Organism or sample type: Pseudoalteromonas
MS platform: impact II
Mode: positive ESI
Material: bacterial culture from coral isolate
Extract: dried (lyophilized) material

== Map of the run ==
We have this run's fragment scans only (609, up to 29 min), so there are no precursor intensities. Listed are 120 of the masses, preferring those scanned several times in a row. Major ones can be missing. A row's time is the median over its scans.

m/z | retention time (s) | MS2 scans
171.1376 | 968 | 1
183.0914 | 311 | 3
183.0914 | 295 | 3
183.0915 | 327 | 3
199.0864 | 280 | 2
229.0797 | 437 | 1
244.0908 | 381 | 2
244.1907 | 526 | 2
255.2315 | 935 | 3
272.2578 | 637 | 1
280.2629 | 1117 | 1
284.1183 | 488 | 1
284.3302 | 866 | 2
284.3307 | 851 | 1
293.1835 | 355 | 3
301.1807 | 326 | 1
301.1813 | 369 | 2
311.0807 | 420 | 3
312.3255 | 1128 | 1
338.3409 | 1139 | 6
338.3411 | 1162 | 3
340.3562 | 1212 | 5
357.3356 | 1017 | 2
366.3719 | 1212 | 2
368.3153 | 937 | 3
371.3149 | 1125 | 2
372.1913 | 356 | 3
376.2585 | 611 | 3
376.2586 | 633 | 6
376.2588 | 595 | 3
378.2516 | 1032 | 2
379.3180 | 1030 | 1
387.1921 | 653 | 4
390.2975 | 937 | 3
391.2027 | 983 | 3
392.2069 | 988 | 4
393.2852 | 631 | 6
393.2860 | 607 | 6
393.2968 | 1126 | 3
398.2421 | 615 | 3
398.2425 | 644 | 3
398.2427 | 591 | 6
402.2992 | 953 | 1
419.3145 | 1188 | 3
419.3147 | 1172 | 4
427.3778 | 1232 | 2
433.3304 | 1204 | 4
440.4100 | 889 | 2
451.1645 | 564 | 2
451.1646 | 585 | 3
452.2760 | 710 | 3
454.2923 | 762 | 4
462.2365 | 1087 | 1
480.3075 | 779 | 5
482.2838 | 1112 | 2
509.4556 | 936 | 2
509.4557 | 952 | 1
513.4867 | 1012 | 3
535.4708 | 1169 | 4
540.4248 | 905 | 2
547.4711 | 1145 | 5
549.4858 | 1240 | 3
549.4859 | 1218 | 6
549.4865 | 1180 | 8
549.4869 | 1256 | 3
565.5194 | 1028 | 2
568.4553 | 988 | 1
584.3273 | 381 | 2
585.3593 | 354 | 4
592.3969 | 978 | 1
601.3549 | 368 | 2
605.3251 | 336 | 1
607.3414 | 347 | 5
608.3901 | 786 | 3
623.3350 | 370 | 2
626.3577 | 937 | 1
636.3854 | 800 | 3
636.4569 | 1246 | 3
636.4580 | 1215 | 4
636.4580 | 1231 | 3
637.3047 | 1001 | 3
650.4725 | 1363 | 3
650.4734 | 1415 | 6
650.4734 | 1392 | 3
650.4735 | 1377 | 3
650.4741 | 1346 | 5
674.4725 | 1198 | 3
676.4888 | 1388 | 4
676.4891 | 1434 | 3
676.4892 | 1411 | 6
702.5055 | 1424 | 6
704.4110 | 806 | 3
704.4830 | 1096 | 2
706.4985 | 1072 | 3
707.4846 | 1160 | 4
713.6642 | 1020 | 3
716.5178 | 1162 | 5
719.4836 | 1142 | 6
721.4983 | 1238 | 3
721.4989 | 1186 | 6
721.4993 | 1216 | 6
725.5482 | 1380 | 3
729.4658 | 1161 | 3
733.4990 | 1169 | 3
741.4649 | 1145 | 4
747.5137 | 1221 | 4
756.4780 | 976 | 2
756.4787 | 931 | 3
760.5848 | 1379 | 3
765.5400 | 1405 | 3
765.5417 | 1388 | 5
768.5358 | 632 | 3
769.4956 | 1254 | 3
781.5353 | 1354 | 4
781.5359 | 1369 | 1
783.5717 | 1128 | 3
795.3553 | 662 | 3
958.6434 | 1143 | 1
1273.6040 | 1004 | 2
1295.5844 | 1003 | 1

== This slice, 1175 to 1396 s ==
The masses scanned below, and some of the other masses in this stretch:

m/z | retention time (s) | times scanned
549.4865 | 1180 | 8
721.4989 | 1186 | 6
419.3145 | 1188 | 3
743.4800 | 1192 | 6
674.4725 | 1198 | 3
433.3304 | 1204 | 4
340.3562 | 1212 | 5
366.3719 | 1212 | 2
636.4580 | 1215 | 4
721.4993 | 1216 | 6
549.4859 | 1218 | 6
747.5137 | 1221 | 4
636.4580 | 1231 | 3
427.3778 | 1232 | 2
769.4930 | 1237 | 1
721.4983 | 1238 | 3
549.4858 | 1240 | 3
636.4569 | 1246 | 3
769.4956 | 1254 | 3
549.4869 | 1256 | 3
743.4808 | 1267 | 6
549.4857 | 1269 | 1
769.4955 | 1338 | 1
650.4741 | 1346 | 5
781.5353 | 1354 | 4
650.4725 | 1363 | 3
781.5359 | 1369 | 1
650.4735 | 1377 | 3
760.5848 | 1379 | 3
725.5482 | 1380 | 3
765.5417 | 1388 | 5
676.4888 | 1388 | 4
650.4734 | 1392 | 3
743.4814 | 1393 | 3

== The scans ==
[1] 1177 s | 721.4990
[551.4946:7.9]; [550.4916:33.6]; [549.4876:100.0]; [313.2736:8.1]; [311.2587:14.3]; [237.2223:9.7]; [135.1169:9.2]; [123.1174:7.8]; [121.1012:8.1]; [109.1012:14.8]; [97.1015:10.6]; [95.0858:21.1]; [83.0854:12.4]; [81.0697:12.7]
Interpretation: Ion C38H74O10P+, likely [M+H]+ of C38H73O10P; structure open. Likely class: Glycerophospholipids.
Assigned peaks: 81.0697 C6H9+; 83.0854 C6H11+; 95.0858 C7H11+; 97.1015 C7H13+; 109.1012 C8H13+; 121.1012 C9H13+; 123.1174 C9H15+; 135.1169 C10H15+; 237.2223 C16H29O+; 311.2587 C19H35O3+; 313.2736 C19H37O3+; 549.4876 C35H65O4+

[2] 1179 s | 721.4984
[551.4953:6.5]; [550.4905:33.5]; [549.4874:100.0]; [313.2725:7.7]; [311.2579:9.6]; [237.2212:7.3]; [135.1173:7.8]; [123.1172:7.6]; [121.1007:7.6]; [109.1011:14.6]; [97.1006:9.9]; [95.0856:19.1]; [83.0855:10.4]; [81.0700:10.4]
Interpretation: Ion C38H74O10P+, likely [M+H]+ of C38H73O10P; structure open.
Assigned peaks: 81.0700 C6H9+; 83.0855 C6H11+; 95.0856 C7H11+; 97.1006 C7H13+; 109.1011 C8H13+; 121.1007 C9H13+; 123.1172 C9H15+; 135.1173 C10H15+; 237.2212 C16H29O+; 311.2579 C19H35O3+; 313.2725 C19H37O3+; 549.4874 C35H65O4+

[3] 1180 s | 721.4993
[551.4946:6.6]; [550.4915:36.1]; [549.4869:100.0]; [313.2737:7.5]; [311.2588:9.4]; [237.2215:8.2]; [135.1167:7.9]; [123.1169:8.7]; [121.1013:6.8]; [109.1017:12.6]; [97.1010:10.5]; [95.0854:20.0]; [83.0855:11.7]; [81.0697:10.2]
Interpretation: Ion C38H74O10P+, likely [M+H]+ of C38H73O10P; structure open.
Assigned peaks: 81.0697 C6H9+; 83.0855 C6H11+; 95.0854 C7H11+; 97.1010 C7H13+; 109.1017 C8H13+; 121.1013 C9H13+; 123.1169 C9H15+; 135.1167 C10H15+; 237.2215 C16H29O+; 311.2588 C19H35O3+; 313.2737 C19H37O3+; 549.4869 C35H65O4+

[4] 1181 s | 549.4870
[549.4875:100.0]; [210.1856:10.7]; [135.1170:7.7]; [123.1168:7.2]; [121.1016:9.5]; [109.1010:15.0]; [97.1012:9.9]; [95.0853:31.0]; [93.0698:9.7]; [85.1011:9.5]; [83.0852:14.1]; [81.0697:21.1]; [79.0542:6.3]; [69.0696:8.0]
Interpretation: Best ion formula, uncertain: C35H65O4+.
Assigned peaks: 69.0696 C5H9+; 79.0542 C6H7+; 81.0697 C6H9+; 83.0852 C6H11+; 85.1011 C6H13+; 93.0698 C7H9+; 95.0853 C7H11+; 97.1012 C7H13+; 109.1010 C8H13+; 121.1016 C9H13+; 123.1168 C9H15+; 135.1170 C10H15+; 549.4875 C35H65O4+ (precursor)

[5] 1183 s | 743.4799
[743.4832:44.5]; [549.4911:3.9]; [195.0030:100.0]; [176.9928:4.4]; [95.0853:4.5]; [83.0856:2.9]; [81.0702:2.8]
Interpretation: Ion C38H73NaO10P+, likely [M+Na]+ of C38H73O10P; structure open.
Assigned peaks: 95.0853 C7H11+; 176.9928 C3H7NaO5P+; 195.0030 C3H9NaO6P+; 743.4832 C38H73NaO10P+ (precursor)

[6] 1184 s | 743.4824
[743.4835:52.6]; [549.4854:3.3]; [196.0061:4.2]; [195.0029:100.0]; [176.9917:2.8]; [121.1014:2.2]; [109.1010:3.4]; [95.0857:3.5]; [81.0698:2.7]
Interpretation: Ion C38H73NaO10P+, likely [M+Na]+ of C38H73O10P; structure open.
Assigned peaks: 195.0029 C3H9NaO6P+; 743.4835 C38H73NaO10P+ (precursor)

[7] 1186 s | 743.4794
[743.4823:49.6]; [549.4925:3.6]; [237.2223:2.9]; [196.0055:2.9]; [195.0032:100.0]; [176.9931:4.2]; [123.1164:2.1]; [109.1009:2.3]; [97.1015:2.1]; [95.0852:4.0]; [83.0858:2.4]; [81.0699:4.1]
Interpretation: Ion C38H73NaO10P+, likely [M+Na]+ of C38H73O10P; structure open.
Assigned peaks: 81.0699 C6H9+; 176.9931 C3H7NaO5P+; 195.0032 C3H9NaO6P+; 743.4823 C38H73NaO10P+ (precursor)

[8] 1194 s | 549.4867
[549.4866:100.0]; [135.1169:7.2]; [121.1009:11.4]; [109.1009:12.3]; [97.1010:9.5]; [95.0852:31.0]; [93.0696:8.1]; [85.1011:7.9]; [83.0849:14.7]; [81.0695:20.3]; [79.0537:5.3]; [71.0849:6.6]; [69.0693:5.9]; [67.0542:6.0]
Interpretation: The ion is C35H65O4+.
Assigned peaks: 67.0542 C5H7+; 69.0693 C5H9+; 71.0849 C5H11+; 79.0537 C6H7+; 81.0695 C6H9+; 83.0849 C6H11+; 85.1011 C6H13+; 93.0696 C7H9+; 95.0852 C7H11+; 97.1010 C7H13+; 109.1009 C8H13+; 121.1009 C9H13+; 135.1169 C10H15+; 549.4866 C35H65O4+ (precursor)

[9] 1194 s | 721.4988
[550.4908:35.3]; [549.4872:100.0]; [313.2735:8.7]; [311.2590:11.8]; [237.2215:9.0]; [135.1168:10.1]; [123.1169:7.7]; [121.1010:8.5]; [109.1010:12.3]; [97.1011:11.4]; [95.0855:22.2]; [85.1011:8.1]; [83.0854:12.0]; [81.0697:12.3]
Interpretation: Ion C38H74O10P+, likely [M+H]+ of C38H73O10P; structure open.
Assigned peaks: 81.0697 C6H9+; 83.0854 C6H11+; 85.1011 C6H13+; 95.0855 C7H11+; 97.1011 C7H13+; 109.1010 C8H13+; 121.1010 C9H13+; 123.1169 C9H15+; 135.1168 C10H15+; 237.2215 C16H29O+; 311.2590 C19H35O3+; 313.2735 C19H37O3+; 549.4872 C35H65O4+

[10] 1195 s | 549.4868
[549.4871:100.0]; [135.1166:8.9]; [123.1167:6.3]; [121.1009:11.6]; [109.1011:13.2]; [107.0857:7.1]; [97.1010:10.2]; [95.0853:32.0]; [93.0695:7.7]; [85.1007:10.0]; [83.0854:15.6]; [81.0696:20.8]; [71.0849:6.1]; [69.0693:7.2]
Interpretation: The ion is C35H65O4+.
Assigned peaks: 69.0693 C5H9+; 71.0849 C5H11+; 81.0696 C6H9+; 83.0854 C6H11+; 85.1007 C6H13+; 93.0695 C7H9+; 95.0853 C7H11+; 97.1010 C7H13+; 107.0857 C8H11+; 109.1011 C8H13+; 121.1009 C9H13+; 123.1167 C9H15+; 135.1166 C10H15+; 549.4871 C35H65O4+ (precursor)

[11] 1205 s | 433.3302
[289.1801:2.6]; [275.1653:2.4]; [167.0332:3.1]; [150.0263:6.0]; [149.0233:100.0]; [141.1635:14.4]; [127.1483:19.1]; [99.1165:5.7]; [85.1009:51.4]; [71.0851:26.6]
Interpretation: Ion C27H45O4+, likely [M+H]+ of C27H44O4; structure open. Likely class: Benzene and substituted derivatives.
Assigned peaks: 71.0851 C5H11+; 85.1009 C6H13+; 99.1165 C7H15+; 127.1483 C9H19+; 141.1635 C10H21+; 149.0233 C8H5O3+

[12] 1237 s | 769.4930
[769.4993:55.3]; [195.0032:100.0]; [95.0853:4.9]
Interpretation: Ion C40H75NaO10P+, likely [M+Na]+ of C40H75O10P; structure open.
Assigned peaks: 95.0853 C7H11+; 195.0032 C3H9NaO6P+; 769.4993 C40H75NaO10P+ (precursor)

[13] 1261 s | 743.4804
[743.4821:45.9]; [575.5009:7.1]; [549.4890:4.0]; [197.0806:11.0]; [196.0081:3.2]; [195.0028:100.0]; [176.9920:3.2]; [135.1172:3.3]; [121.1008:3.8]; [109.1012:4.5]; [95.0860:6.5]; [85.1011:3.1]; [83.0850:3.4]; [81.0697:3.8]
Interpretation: Ion C38H73NaO10P+, likely [M+Na]+ of C38H73O10P; structure open.
Assigned peaks: 95.0860 C7H11+; 109.1012 C8H13+; 195.0028 C3H9NaO6P+; 197.0806 C10H13O4+; 549.4890 C35H65O4+; 575.5009 C35H68NaO4+; 743.4821 C38H73NaO10P+ (precursor)

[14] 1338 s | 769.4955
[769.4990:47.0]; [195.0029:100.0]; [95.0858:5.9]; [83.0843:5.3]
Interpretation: Best ion formula, uncertain: C40H75NaO10P+.
Assigned peaks: 95.0858 C7H11+; 195.0029 C3H9NaO6P+; 769.4990 C40H75NaO10P+ (precursor)

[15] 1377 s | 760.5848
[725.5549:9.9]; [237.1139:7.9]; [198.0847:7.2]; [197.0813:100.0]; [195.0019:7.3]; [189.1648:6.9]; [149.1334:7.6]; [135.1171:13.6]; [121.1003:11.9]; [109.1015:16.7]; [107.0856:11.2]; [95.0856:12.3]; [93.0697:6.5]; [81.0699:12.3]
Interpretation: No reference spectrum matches. No formula scored well. Small ions: 135.1171 C10H15+, 109.1015 C8H13+, 107.0856 C8H11+, 95.0856 C7H11+, 93.0697 C7H9+, 81.0699 C6H9+.

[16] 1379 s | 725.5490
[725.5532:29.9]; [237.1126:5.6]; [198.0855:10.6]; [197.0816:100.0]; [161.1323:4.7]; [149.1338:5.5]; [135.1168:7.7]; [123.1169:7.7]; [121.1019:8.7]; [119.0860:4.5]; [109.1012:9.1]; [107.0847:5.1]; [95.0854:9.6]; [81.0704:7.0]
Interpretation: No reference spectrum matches. No formula scored well. Small ions: 135.1168 C10H15+, 123.1169 C9H15+, 121.1019 C9H13+, 109.1012 C8H13+, 95.0854 C7H11+, 81.0704 C6H9+.

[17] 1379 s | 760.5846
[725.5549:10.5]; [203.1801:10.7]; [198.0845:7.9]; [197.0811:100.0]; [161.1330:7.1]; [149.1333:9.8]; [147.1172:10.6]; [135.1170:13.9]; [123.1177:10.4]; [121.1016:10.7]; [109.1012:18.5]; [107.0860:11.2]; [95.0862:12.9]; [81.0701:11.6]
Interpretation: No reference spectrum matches. No formula scored well. Small ions: 161.1330 C12H17+, 147.1172 C11H15+, 135.1170 C10H15+, 121.1016 C9H13+, 109.1012 C8H13+, 107.0860 C8H11+, 95.0862 C7H11+, 81.0701 C6H9+.

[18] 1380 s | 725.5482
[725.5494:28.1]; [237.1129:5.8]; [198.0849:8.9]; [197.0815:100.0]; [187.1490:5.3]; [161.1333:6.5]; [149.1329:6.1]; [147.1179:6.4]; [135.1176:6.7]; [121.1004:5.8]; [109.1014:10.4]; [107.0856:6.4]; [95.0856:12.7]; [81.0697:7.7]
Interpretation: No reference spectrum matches. No formula scored well. Small ions: 149.1329 C11H17+, 109.1014 C8H13+, 107.0856 C8H11+, 95.0856 C7H11+, 81.0697 C6H9+.

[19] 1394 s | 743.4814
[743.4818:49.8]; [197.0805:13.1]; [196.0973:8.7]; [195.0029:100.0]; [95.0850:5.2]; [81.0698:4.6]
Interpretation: Ion C38H73NaO10P+, likely [M+Na]+ of C38H73O10P; structure open. A better scan would help confirm this.
Assigned peaks: 81.0698 C6H9+; 95.0850 C7H11+; 195.0029 C3H9NaO6P+; 197.0805 C10H13O4+; 743.4818 C38H73NaO10P+ (precursor)

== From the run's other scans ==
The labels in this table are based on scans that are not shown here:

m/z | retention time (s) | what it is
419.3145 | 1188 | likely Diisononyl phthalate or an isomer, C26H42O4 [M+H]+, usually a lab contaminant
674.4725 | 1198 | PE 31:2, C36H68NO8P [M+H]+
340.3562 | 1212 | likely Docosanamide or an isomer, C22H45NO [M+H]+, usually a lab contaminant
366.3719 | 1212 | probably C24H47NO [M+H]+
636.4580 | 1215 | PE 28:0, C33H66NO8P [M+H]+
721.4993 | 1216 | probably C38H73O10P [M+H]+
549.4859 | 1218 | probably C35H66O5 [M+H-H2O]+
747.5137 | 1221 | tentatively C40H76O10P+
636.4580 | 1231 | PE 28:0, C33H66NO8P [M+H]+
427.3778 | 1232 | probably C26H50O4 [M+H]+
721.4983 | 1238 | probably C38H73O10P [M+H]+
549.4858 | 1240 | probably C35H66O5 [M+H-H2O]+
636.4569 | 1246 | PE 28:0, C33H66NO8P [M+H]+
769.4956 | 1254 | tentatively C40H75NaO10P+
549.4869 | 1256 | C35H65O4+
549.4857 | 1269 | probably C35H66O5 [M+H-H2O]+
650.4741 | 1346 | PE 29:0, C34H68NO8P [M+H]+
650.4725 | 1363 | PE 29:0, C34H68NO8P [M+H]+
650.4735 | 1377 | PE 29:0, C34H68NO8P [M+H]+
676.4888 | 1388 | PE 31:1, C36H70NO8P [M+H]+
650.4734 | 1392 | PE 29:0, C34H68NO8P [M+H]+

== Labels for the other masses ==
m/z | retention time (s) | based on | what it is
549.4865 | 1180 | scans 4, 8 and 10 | tentatively C35H65O4+
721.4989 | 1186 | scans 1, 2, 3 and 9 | probably C38H73O10P [M+H]+
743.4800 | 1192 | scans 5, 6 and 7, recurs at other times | probably C38H73O10P [M+Na]+ (perhaps background, or a peak's tail)
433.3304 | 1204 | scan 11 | probably C27H44O4 [M+H]+
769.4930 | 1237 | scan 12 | probably C40H75O10P [M+Na]+
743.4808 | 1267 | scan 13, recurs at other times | probably C38H73O10P [M+Na]+ (perhaps background, or a peak's tail)
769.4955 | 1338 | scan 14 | tentatively C40H75NaO10P+
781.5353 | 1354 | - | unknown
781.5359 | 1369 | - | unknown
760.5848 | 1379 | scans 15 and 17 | unknown
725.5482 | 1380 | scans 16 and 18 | unknown
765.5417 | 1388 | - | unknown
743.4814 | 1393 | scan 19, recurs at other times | probably C38H73O10P [M+Na]+ (perhaps background, or a peak's tail)